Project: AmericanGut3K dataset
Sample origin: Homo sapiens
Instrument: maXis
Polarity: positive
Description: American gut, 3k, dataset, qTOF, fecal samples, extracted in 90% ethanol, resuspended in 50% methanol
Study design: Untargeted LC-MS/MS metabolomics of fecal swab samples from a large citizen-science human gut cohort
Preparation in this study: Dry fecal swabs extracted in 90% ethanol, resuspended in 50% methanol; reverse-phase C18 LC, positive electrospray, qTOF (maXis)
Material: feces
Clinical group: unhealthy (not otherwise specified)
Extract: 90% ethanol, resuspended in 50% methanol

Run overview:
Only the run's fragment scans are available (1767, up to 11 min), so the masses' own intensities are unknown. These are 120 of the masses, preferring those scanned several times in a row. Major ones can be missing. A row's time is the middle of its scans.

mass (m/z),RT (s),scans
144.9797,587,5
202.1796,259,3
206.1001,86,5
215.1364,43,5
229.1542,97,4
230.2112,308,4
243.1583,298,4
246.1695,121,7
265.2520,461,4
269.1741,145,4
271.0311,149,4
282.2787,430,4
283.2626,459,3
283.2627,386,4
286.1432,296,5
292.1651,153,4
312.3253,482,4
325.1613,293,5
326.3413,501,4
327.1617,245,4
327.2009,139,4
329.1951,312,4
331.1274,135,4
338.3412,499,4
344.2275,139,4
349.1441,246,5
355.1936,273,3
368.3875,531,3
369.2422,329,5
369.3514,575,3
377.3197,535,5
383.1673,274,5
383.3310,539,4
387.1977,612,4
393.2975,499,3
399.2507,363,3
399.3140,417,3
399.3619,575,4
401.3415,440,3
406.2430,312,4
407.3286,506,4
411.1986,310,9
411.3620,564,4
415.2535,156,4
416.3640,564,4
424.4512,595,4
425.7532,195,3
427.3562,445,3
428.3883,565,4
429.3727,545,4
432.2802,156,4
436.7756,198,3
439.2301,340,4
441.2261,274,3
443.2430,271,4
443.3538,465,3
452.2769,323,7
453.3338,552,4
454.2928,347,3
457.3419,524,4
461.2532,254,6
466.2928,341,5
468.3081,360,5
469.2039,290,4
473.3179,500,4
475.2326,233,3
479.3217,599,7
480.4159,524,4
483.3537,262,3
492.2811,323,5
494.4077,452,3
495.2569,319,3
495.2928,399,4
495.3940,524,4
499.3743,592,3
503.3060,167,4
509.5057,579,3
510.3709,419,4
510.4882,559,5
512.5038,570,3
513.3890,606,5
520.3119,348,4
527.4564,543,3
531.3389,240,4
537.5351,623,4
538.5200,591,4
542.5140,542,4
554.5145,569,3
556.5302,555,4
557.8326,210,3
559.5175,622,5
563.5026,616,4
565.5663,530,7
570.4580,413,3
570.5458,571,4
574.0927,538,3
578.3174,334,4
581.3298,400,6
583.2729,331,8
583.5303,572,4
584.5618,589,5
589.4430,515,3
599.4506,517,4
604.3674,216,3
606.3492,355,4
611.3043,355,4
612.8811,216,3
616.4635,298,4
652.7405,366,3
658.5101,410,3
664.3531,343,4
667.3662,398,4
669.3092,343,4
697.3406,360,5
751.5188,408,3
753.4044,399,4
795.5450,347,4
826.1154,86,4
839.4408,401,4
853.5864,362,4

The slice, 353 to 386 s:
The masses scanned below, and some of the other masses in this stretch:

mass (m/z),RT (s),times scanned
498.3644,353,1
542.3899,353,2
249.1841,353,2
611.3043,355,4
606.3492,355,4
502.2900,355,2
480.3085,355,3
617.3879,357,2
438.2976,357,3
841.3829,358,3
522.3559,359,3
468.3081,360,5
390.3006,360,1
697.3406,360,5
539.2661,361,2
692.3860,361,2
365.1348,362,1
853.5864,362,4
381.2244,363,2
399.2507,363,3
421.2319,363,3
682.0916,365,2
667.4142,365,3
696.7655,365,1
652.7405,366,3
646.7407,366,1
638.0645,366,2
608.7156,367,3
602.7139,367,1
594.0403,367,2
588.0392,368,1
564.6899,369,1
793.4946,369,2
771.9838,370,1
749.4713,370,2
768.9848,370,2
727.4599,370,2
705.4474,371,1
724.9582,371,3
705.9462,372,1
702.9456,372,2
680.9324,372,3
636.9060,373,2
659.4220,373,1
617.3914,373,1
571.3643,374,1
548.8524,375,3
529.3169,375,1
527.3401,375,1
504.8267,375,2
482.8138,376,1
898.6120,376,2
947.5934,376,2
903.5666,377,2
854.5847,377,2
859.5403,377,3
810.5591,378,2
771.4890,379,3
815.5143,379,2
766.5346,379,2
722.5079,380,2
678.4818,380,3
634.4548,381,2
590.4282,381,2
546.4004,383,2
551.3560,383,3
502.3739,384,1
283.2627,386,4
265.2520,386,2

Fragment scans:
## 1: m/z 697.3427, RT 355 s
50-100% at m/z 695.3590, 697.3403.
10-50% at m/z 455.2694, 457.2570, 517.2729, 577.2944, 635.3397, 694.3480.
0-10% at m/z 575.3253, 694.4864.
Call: Ion formula probably C33H54NaO14+. A better scan would help confirm this.

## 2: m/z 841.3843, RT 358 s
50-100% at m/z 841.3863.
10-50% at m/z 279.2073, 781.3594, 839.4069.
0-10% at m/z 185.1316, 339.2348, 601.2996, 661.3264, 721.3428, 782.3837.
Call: Ion formula probably C41H54N8NaO10+. A better scan would help confirm this.
Fragment ions:
- m/z 185.1316 C14H17+
- m/z 781.3594 C39H50N8NaO8+ loss of C2H4O2
- m/z 782.3837 C40H53N7NaO8+ loss of CHNO2
- m/z 841.3863 C41H54N8NaO10+ precursor

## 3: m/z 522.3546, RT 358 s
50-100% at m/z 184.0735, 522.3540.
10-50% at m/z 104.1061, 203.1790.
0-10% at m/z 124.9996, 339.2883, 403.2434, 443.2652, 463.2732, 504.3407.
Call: [M+H]+ of LPC 18:1, C26H52NO7P (rule-based lipid annotation).
Fragment ions:
- m/z 104.1061 C5H14NO+
- m/z 124.9996 C2H6O4P+
- m/z 203.1790 C15H23+
- m/z 339.2883 C21H39O3+
- m/z 504.3407 C26H51NO6P+ loss of H2O
- m/z 522.3540 C26H53NO7P+ precursor

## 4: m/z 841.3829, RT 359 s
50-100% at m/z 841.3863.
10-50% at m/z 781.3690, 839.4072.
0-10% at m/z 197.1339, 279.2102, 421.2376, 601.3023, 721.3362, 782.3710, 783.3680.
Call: Ion formula probably C41H54N8NaO10+. A better scan would help confirm this.
Fragment ions:
- m/z 279.2102 C21H27+
- m/z 781.3690 C40H52N7NaO8+•
- m/z 783.3680 C40H52N6NaO9+ loss of CH2N2O
- m/z 841.3863 C41H54N8NaO10+ precursor

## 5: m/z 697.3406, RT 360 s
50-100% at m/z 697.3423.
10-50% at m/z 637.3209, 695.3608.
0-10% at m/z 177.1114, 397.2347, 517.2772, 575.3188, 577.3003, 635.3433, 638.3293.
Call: Ion formula probably C33H54NaO14+. A better scan would help confirm this.
Fragment ions:
- m/z 177.1114 C8H17O4+
- m/z 397.2347 C23H34NaO4+
- m/z 517.2772 C27H42NaO8+
- m/z 577.3003 C31H45O10+
- m/z 638.3293 C33H50O12+•
- m/z 697.3423 C33H54NaO14+ precursor

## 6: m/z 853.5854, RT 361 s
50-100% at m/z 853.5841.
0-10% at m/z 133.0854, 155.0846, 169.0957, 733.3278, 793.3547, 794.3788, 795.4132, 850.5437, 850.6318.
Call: Composition C42H86NaO15+; not identified further. Another ion of the same compound would help confirm this.

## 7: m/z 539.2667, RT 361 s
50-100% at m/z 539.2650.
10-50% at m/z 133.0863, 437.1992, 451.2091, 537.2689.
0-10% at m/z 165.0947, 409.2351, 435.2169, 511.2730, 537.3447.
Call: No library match. Formula: undetermined. Neutral losses: CO to 511.2730.

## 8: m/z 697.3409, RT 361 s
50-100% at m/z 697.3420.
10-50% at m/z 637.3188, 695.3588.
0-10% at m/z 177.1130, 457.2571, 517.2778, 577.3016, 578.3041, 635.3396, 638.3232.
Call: Ion formula probably C33H54NaO14+. A better scan would help confirm this.
Fragment ions:
- m/z 457.2571 C25H38NaO6+
- m/z 517.2778 C27H42NaO8+
- m/z 577.3016 C31H45O10+
- m/z 635.3396 C32H52NaO11+ loss of CH2O3
- m/z 697.3420 C33H54NaO14+ precursor

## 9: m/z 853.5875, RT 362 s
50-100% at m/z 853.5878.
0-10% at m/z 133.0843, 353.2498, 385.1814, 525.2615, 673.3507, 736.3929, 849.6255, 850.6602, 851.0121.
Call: Ion formula probably C42H86NaO15+. Another ion of the same compound would help confirm this.

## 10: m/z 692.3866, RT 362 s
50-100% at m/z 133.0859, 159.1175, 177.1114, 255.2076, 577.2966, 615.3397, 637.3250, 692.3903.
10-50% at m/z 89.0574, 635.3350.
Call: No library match. Formula: undetermined. Small ions: 133.0859 C6H13O3+.

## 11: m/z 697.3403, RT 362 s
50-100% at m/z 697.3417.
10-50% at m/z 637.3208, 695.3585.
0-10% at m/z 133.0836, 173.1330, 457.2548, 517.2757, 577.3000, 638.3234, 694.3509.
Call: Ion formula probably C33H54NaO14+. A better scan would help confirm this.
Fragment ions:
- m/z 457.2548 C25H38NaO6+
- m/z 517.2757 C27H42NaO8+
- m/z 577.3000 C31H45O10+
- m/z 697.3417 C33H54NaO14+ precursor

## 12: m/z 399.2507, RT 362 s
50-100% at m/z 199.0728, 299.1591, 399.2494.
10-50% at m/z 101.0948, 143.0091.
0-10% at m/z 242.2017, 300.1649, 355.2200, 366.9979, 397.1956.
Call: [M+H]+ of C18H39O7P, probably Tri(butoxyethyl)phosphate, CCCCOCCOP(=O)(OCCOCCCC)OCCOCCCC. Likely class: Organic phosphoric acids and derivatives.
Ranked candidates for C18H39O7P [M+H]+:
- Tri(butoxyethyl)phosphate, CCCCOCCOP(=O)(OCCOCCCC)OCCOCCCC 0.87
- tris[2-(2-methylpropoxy)ethyl] phosphate, CC(C)COCCOP(=O)(OCCOCC(C)C)OCCOCC(C)C 0.03
- other 0.10
Fragment ions:
- m/z 101.0948 C6H13O+ (piece *CCOCCCC)
- m/z 143.0091 C2H8O5P+
- m/z 299.1591 C12H28O6P+ (piece *OP(=O)(OCCOCCCC)OCCOCCCC)
- m/z 355.2200 C16H36O6P+ loss of C2H4O
- m/z 399.2494 C18H40O7P+ precursor

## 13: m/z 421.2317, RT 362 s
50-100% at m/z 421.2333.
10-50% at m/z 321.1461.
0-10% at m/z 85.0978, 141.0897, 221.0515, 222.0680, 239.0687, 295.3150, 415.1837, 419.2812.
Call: Comes out with scan 12, and together they fit one molecule, C18H39O7P, as [M+H]+ there and [M+Na]+ here. The ion is then C18H39NaO7P+.

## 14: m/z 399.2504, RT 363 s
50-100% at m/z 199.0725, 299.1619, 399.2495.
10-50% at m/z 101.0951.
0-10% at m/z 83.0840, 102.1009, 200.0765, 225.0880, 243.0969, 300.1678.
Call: Neutral formula C18H39O7P ([M+H]+); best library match Tri(butoxyethyl)phosphate, SMILES C(C)CCOCCOP(=O)(OCCOCCCC)OCCOCCCC.
Fragment ions:
- m/z 83.0840 C6H11+
- m/z 101.0951 C6H13O+ (piece *CCOCCCC)
- m/z 199.0725 C6H16O5P+
- m/z 225.0880 C8H18O5P+
- m/z 243.0969 C8H20O6P+
- m/z 299.1619 C12H28O6P+ (piece *OP(=O)(OCCOCCCC)OCCOCCCC)

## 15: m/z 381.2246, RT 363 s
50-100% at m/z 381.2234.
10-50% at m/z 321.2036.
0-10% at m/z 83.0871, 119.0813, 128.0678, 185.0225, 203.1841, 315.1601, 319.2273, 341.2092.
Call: Ion formula probably C19H34NaO6+. A better scan would help confirm this.

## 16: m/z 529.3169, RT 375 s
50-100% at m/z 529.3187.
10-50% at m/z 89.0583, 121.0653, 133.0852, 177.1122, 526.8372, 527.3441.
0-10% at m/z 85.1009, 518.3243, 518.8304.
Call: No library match. Formula: undetermined. Small ions: 121.0653 C8H9O+, 89.0583 C4H9O2+, 85.1009 C6H13+.

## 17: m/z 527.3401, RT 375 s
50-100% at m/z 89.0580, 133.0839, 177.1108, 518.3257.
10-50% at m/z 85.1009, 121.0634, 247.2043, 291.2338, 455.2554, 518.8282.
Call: Ion formula probably C25H51O11+. A better scan would help confirm this. Much of the strong signal is not assigned to this ion.

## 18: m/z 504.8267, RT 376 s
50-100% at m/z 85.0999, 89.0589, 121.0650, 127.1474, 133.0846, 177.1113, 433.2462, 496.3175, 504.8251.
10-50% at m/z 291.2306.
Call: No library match. Formula: undetermined. Small ions: 127.1474 C9H19+, 121.0650 C8H9O+, 89.0589 C4H9O2+, 85.0999 C6H13+.

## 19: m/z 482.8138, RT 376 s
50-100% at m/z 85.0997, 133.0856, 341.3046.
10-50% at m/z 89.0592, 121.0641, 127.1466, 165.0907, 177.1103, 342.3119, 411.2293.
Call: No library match. Formula: undetermined. Small ions: 127.1466 C9H19+, 89.0592 C4H9O2+, 85.0997 C6H13+.

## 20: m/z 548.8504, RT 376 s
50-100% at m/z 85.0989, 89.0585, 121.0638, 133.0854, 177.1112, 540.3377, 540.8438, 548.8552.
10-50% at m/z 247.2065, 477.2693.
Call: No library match. Formula: undetermined. Small ions: 89.0585 C4H9O2+.

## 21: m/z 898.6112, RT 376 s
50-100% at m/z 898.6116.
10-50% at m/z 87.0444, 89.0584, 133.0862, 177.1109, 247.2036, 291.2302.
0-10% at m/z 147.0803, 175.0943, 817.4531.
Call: Ion C45H88NO16+, likely [M+NH4]+ of C45H84O16; structure open.
Ranked candidates for C45H84O16 [M+NH4]+:
- CCCCCCCCCc1ccc(OCCOCCOCCOCCOCCOCCOCCOCCOCCOCCOCCOCCOCCOCCOCCO)cc1 0.19
- CCCCCCC(C)(C)c1ccc(OCCOCCOCCOCCOCCOCCOCCOCCOCCOCCOCCOCCOCCOCCOCCO)cc1 0.11
- other 0.70
Fragment ions:
- m/z 87.0444 C4H7O2+
- m/z 89.0584 C4H9O2+
- m/z 133.0862 C6H13O3+
- m/z 147.0803 C10H11O+
- m/z 175.0943 C8H15O4+
- m/z 177.1109 C8H17O4+
- m/z 247.2036 C17H27O+
- m/z 291.2302 C19H31O2+
- m/z 898.6116 C45H88NO16+ precursor

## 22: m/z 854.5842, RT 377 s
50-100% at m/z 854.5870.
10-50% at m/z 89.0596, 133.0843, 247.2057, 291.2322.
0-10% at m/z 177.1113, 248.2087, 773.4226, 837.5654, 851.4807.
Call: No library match. Formula: undetermined. Small ions: 89.0596 C4H9O2+.

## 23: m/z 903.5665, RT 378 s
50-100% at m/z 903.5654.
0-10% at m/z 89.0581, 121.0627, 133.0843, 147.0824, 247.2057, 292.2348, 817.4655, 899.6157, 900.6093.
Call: Comes out with scan 21, and the two masses fit one molecule, C45H84O16, as [M+NH4]+ there and [M+Na]+ here. So this ion is probably C45H84NaO16+.

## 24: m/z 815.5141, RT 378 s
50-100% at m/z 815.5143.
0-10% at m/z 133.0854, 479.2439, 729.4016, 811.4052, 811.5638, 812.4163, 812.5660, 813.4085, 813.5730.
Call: Ion formula probably C41H76NaO14+. Another ion of the same compound would help confirm this.

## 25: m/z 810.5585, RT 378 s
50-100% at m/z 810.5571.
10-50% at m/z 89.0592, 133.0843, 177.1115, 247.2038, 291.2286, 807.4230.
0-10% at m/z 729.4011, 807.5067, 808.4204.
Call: Ion C41H80NO14+, likely [M+NH4]+ of C41H76O14; structure open. A better scan would help confirm this.
Ranked candidates for C41H76O14 [M+NH4]+:
- CCCCCCCCCc1ccc(OCCOCCOCCOCCOCCOCCOCCOCCOCCOCCOCCOCCOCCO)cc1 0.24
- other 0.76
Fragment ions:
- m/z 89.0592 C4H9O2+
- m/z 133.0843 C6H13O3+
- m/z 177.1115 C8H17O4+
- m/z 247.2038 C17H27O+
- m/z 291.2286 C19H31O2+
- m/z 810.5571 C41H80NO14+ precursor

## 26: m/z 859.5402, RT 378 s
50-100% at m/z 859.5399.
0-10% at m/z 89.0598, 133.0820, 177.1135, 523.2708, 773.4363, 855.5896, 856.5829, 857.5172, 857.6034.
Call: Ion formula probably C43H80NaO15+. A better scan would help confirm this.

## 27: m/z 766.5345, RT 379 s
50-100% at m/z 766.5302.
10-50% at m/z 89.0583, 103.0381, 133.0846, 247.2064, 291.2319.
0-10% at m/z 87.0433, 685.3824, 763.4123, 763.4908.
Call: Ion formula probably C39H76NO13+.
Ranked candidates for C39H72O13 [M+NH4]+:
- CCCCCCCCCc1ccc(OCCOCCOCCOCCOCCOCCOCCOCCOCCOCCOCCOCCO)cc1 0.48
- other 0.52
Fragment ions:
- m/z 87.0433 C4H7O2+
- m/z 89.0583 C4H9O2+
- m/z 103.0381 C4H7O3+
- m/z 133.0846 C6H13O3+
- m/z 291.2319 C19H31O2+
- m/z 766.5302 C39H76NO13+ precursor

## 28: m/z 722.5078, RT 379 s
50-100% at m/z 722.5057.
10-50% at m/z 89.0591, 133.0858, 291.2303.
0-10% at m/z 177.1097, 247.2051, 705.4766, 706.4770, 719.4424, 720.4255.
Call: Ion formula probably C37H72NO12+.
Fragment ions:
- m/z 89.0591 C4H9O2+
- m/z 133.0858 C6H13O3+
- m/z 247.2051 C17H27O+
- m/z 291.2303 C19H31O2+
- m/z 705.4766 C37H69O12+ loss of NH3

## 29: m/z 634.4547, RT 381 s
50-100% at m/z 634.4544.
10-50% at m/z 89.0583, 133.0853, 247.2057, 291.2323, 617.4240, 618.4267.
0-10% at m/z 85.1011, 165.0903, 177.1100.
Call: Nonoxynol-9, CCCCCCCCCc1ccc(OCCOCCOCCOCCOCCOCCOCCOCCOCCO)cc1 or a close isomer (C33H60O10, [M+NH4]+).
Ranked candidates for C33H60O10 [M+NH4]+:
- Nonoxynol-9, CCCCCCCCCc1ccc(OCCOCCOCCOCCOCCOCCOCCOCCOCCO)cc1 0.43
- CCCCCCC(C)(C)c1ccc(OCCOCCOCCOCCOCCOCCOCCOCCOCCO)cc1 0.08
- CCC(C)CC(C)(CC)c1ccc(OCCOCCOCCOCCOCCOCCOCCOCCOCCO)cc1 0.04
- other 0.45
Fragment ions:
- m/z 85.1011 C6H13+
- m/z 89.0583 C4H9O2+
- m/z 133.0853 C6H13O3+
- m/z 165.0903 C10H13O2+
- m/z 177.1100 C8H17O4+
- m/z 247.2057 C17H27O+
- m/z 291.2323 C19H31O2+
- m/z 617.4240 C33H61O10+ loss of NH3
- m/z 634.4544 C33H64NO10+ precursor

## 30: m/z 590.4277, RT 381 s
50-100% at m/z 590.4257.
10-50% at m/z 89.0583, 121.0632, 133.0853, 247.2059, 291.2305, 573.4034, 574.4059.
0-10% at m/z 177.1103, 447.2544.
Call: Ion formula probably C31H60NO9+.
Fragment ions:
- m/z 121.0632 C8H9O+
- m/z 247.2059 C17H27O+
- m/z 291.2305 C19H31O2+
- m/z 447.2544 C22H39O9+
- m/z 590.4257 C31H60NO9+ precursor

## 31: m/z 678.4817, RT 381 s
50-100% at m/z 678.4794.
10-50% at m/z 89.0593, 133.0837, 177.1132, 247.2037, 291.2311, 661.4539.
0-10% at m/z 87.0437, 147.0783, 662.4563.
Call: Ion formula probably C35H68NO11+.
Fragment ions:
- m/z 87.0437 C4H7O2+
- m/z 89.0593 C4H9O2+
- m/z 177.1132 C11H15NO+•
- m/z 247.2037 C17H27O+
- m/z 291.2311 C19H31O2+
- m/z 678.4794 C35H68NO11+ precursor

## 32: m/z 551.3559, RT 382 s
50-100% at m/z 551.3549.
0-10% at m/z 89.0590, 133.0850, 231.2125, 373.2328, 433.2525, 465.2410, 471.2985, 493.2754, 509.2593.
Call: Ion formula probably C29H52NaO8+. Another ion of the same compound would help confirm this.
Fragment ions:
- m/z 373.2328 C21H34NaO4+
- m/z 433.2525 C23H38NaO6+
- m/z 465.2410 C23H38NaO8+ loss of C6H14
- m/z 493.2754 C25H42NaO8+ loss of C4H10
- m/z 551.3549 C29H52NaO8+ precursor

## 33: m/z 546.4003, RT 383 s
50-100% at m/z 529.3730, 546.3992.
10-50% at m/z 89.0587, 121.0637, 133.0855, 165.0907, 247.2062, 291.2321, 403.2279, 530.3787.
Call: Ion C29H56NO8+, likely [M+NH4]+ of C29H52O8; structure open.
Ranked candidates for C29H52O8 [M+NH4]+:
- CCCCCCC(C)(C)c1ccc(OCCOCCOCCOCCOCCOCCOCCO)cc1 0.21
- CCCCCCCCCc1ccc(OCCOCCOCCOCCOCCOCCOCCO)cc1 0.12
- other 0.67
Fragment ions:
- m/z 121.0637 C8H9O+
- m/z 165.0907 C10H13O2+
- m/z 247.2062 C17H27O+
- m/z 291.2321 C19H31O2+
- m/z 403.2279 C20H35O8+
- m/z 529.3730 C29H53O8+ loss of NH3
- m/z 546.3992 C29H56NO8+ precursor

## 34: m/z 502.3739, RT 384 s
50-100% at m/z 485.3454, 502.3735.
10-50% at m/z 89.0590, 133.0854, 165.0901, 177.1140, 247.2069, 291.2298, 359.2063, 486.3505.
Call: Ion C27H52NO7+, likely [M+NH4]+ of C27H48O7; structure open. Likely class: Benzene and substituted derivatives.
Ranked candidates for C27H48O7 [M+NH4]+:
- CCCCCCC(C)(C)c1ccc(OCCOCCOCCOCCOCCOCCO)cc1 0.13
- CCCCCCCCCc1ccc(OCCOCCOCCOCCOCCOCCO)cc1 0.12
- other 0.75
Fragment ions:
- m/z 165.0901 C10H13O2+
- m/z 359.2063 C18H31O7+
- m/z 485.3454 C27H49O7+ loss of NH3
- m/z 502.3735 C27H52NO7+ precursor

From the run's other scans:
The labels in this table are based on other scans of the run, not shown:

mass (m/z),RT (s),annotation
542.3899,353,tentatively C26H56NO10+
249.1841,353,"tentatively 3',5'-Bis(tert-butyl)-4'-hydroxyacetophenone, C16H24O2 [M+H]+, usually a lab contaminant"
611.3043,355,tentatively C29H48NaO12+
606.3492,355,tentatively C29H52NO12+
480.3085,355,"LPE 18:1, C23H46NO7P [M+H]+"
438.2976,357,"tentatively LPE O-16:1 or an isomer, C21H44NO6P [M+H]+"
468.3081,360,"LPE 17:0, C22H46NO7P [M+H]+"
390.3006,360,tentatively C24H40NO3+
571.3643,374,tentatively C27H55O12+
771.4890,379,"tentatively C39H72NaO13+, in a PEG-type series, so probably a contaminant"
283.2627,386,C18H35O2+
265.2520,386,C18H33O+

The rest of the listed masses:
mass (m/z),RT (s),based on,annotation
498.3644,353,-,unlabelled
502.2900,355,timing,probably [M+Na]+ of the molecule that gives 480.3085 (LPE 18:1)
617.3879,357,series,"probably a PEG-type polymer or detergent, in a series 44.026 Da apart in neutral mass"
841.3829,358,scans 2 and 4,tentatively C41H54N8NaO10+
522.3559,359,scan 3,"LPC 18:1, C26H52NO7P [M+H]+"
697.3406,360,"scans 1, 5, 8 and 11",tentatively C33H54NaO14+
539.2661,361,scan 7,unlabelled
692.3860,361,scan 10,unlabelled
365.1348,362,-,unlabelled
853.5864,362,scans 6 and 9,probably C42H86NaO15+
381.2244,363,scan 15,tentatively C19H34NaO6+
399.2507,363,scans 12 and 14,"likely Tri(butoxyethyl)phosphate, C18H39O7P [M+H]+, usually a lab contaminant"
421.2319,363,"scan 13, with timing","probably [M+Na]+ of the molecule that gives 399.2507 (likely Tri(butoxyethyl)phosphate), usually a lab contaminant"
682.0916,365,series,"probably a PEG-type polymer or detergent, in a series 44.026 Da apart in neutral mass"
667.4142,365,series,"probably a PEG-type polymer or detergent, in a series 44.026 Da apart in neutral mass"
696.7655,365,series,"probably a PEG-type polymer or detergent, in a series 44.026 Da apart in neutral mass"
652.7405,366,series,"probably a PEG-type polymer or detergent, in a series 44.026 Da apart in neutral mass"
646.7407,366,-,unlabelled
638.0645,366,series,"probably a PEG-type polymer or detergent, in a series 44.026 Da apart in neutral mass"
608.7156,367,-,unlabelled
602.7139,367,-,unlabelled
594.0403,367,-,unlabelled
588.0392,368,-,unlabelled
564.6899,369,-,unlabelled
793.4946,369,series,"probably a PEG-type polymer or detergent, in a series 44.026 Da apart in neutral mass"
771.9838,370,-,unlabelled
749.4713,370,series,"probably a PEG-type polymer or detergent, in a series 44.026 Da apart in neutral mass"
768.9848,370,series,"probably a PEG-type polymer or detergent, in a series 44.026 Da apart in neutral mass"
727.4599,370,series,"probably a PEG-type polymer or detergent, in a series 44.026 Da apart in neutral mass"
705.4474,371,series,"probably a PEG-type polymer or detergent, in a series 44.026 Da apart in neutral mass"
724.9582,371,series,"probably a PEG-type polymer or detergent, in a series 44.026 Da apart in neutral mass"
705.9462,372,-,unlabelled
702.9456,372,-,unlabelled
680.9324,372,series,"probably a PEG-type polymer or detergent, in a series 44.026 Da apart in neutral mass"
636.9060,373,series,"probably a PEG-type polymer or detergent, in a series 44.026 Da apart in neutral mass"
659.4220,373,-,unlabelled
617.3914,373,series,"probably a PEG-type polymer or detergent, in a series 44.026 Da apart in neutral mass"
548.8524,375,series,"probably a PEG-type polymer or detergent, in a series 44.026 Da apart in neutral mass"
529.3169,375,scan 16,unlabelled
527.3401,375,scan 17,tentatively C25H51O11+ (the spectrum may be mixed)
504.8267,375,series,"probably a PEG-type polymer or detergent, in a series 44.026 Da apart in neutral mass"
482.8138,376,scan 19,unlabelled
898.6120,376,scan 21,"probably C45H84O16 [M+NH4]+, in a PEG-type series, so probably a contaminant"
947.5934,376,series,"probably a PEG-type polymer or detergent, in a series 44.026 Da apart in neutral mass"
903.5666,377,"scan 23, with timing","probably [M+Na]+ of the molecule that gives 898.6120 (C45H84O16), in a PEG-type series, so probably a contaminant"
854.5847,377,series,"probably a PEG-type polymer or detergent, in a series 44.026 Da apart in neutral mass"
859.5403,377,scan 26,"tentatively C43H80NaO15+, in a PEG-type series, so probably a contaminant"
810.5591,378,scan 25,"probably C41H76O14 [M+NH4]+, in a PEG-type series, so probably a contaminant"
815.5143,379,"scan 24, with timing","probably [M+Na]+ of the molecule that gives 810.5591 (C41H76O14), in a PEG-type series, so probably a contaminant"
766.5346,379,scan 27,"tentatively C39H76NO13+, in a PEG-type series, so probably a contaminant"
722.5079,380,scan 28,"tentatively C37H72NO12+, in a PEG-type series, so probably a contaminant"
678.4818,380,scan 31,"tentatively C35H68NO11+, in a PEG-type series, so probably a contaminant"
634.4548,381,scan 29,"Nonoxynol-9 or an isomer, C33H60O10 [M+NH4]+, usually a lab contaminant"
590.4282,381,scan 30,"tentatively C31H60NO9+, in a PEG-type series, so probably a contaminant"
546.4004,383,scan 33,"probably C29H52O8 [M+NH4]+, in a PEG-type series, so probably a contaminant"
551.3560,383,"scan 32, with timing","probably [M+Na]+ of the molecule that gives 546.4004 (C29H52O8), in a PEG-type series, so probably a contaminant"
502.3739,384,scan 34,"probably C27H48O7 [M+NH4]+, in a PEG-type series, so probably a contaminant"

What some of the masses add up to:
- At 355 s, 2 masses probably come from one molecule, LPE 18:1 (C23H46NO7P): 480.3085 [M+H]+ and 502.2900 [M+Na]+.
- At 363 s, 2 masses probably come from one molecule, likely Tri(butoxyethyl)phosphate (C18H39O7P), usually a lab contaminant: 399.2507 [M+H]+ and 421.2319 [M+Na]+.
- At 376 s, 2 masses probably come from one molecule, C45H84O16, in a PEG-type series, so probably a contaminant: 898.6120 [M+NH4]+ and 903.5666 [M+Na]+.
- At 378 s, 2 masses probably come from one molecule, C41H76O14, in a PEG-type series, so probably a contaminant: 810.5591 [M+NH4]+ and 815.5143 [M+Na]+.
- At 383 s, 2 masses probably come from one molecule, C29H52O8, in a PEG-type series, so probably a contaminant: 546.4004 [M+NH4]+ and 551.3560 [M+Na]+.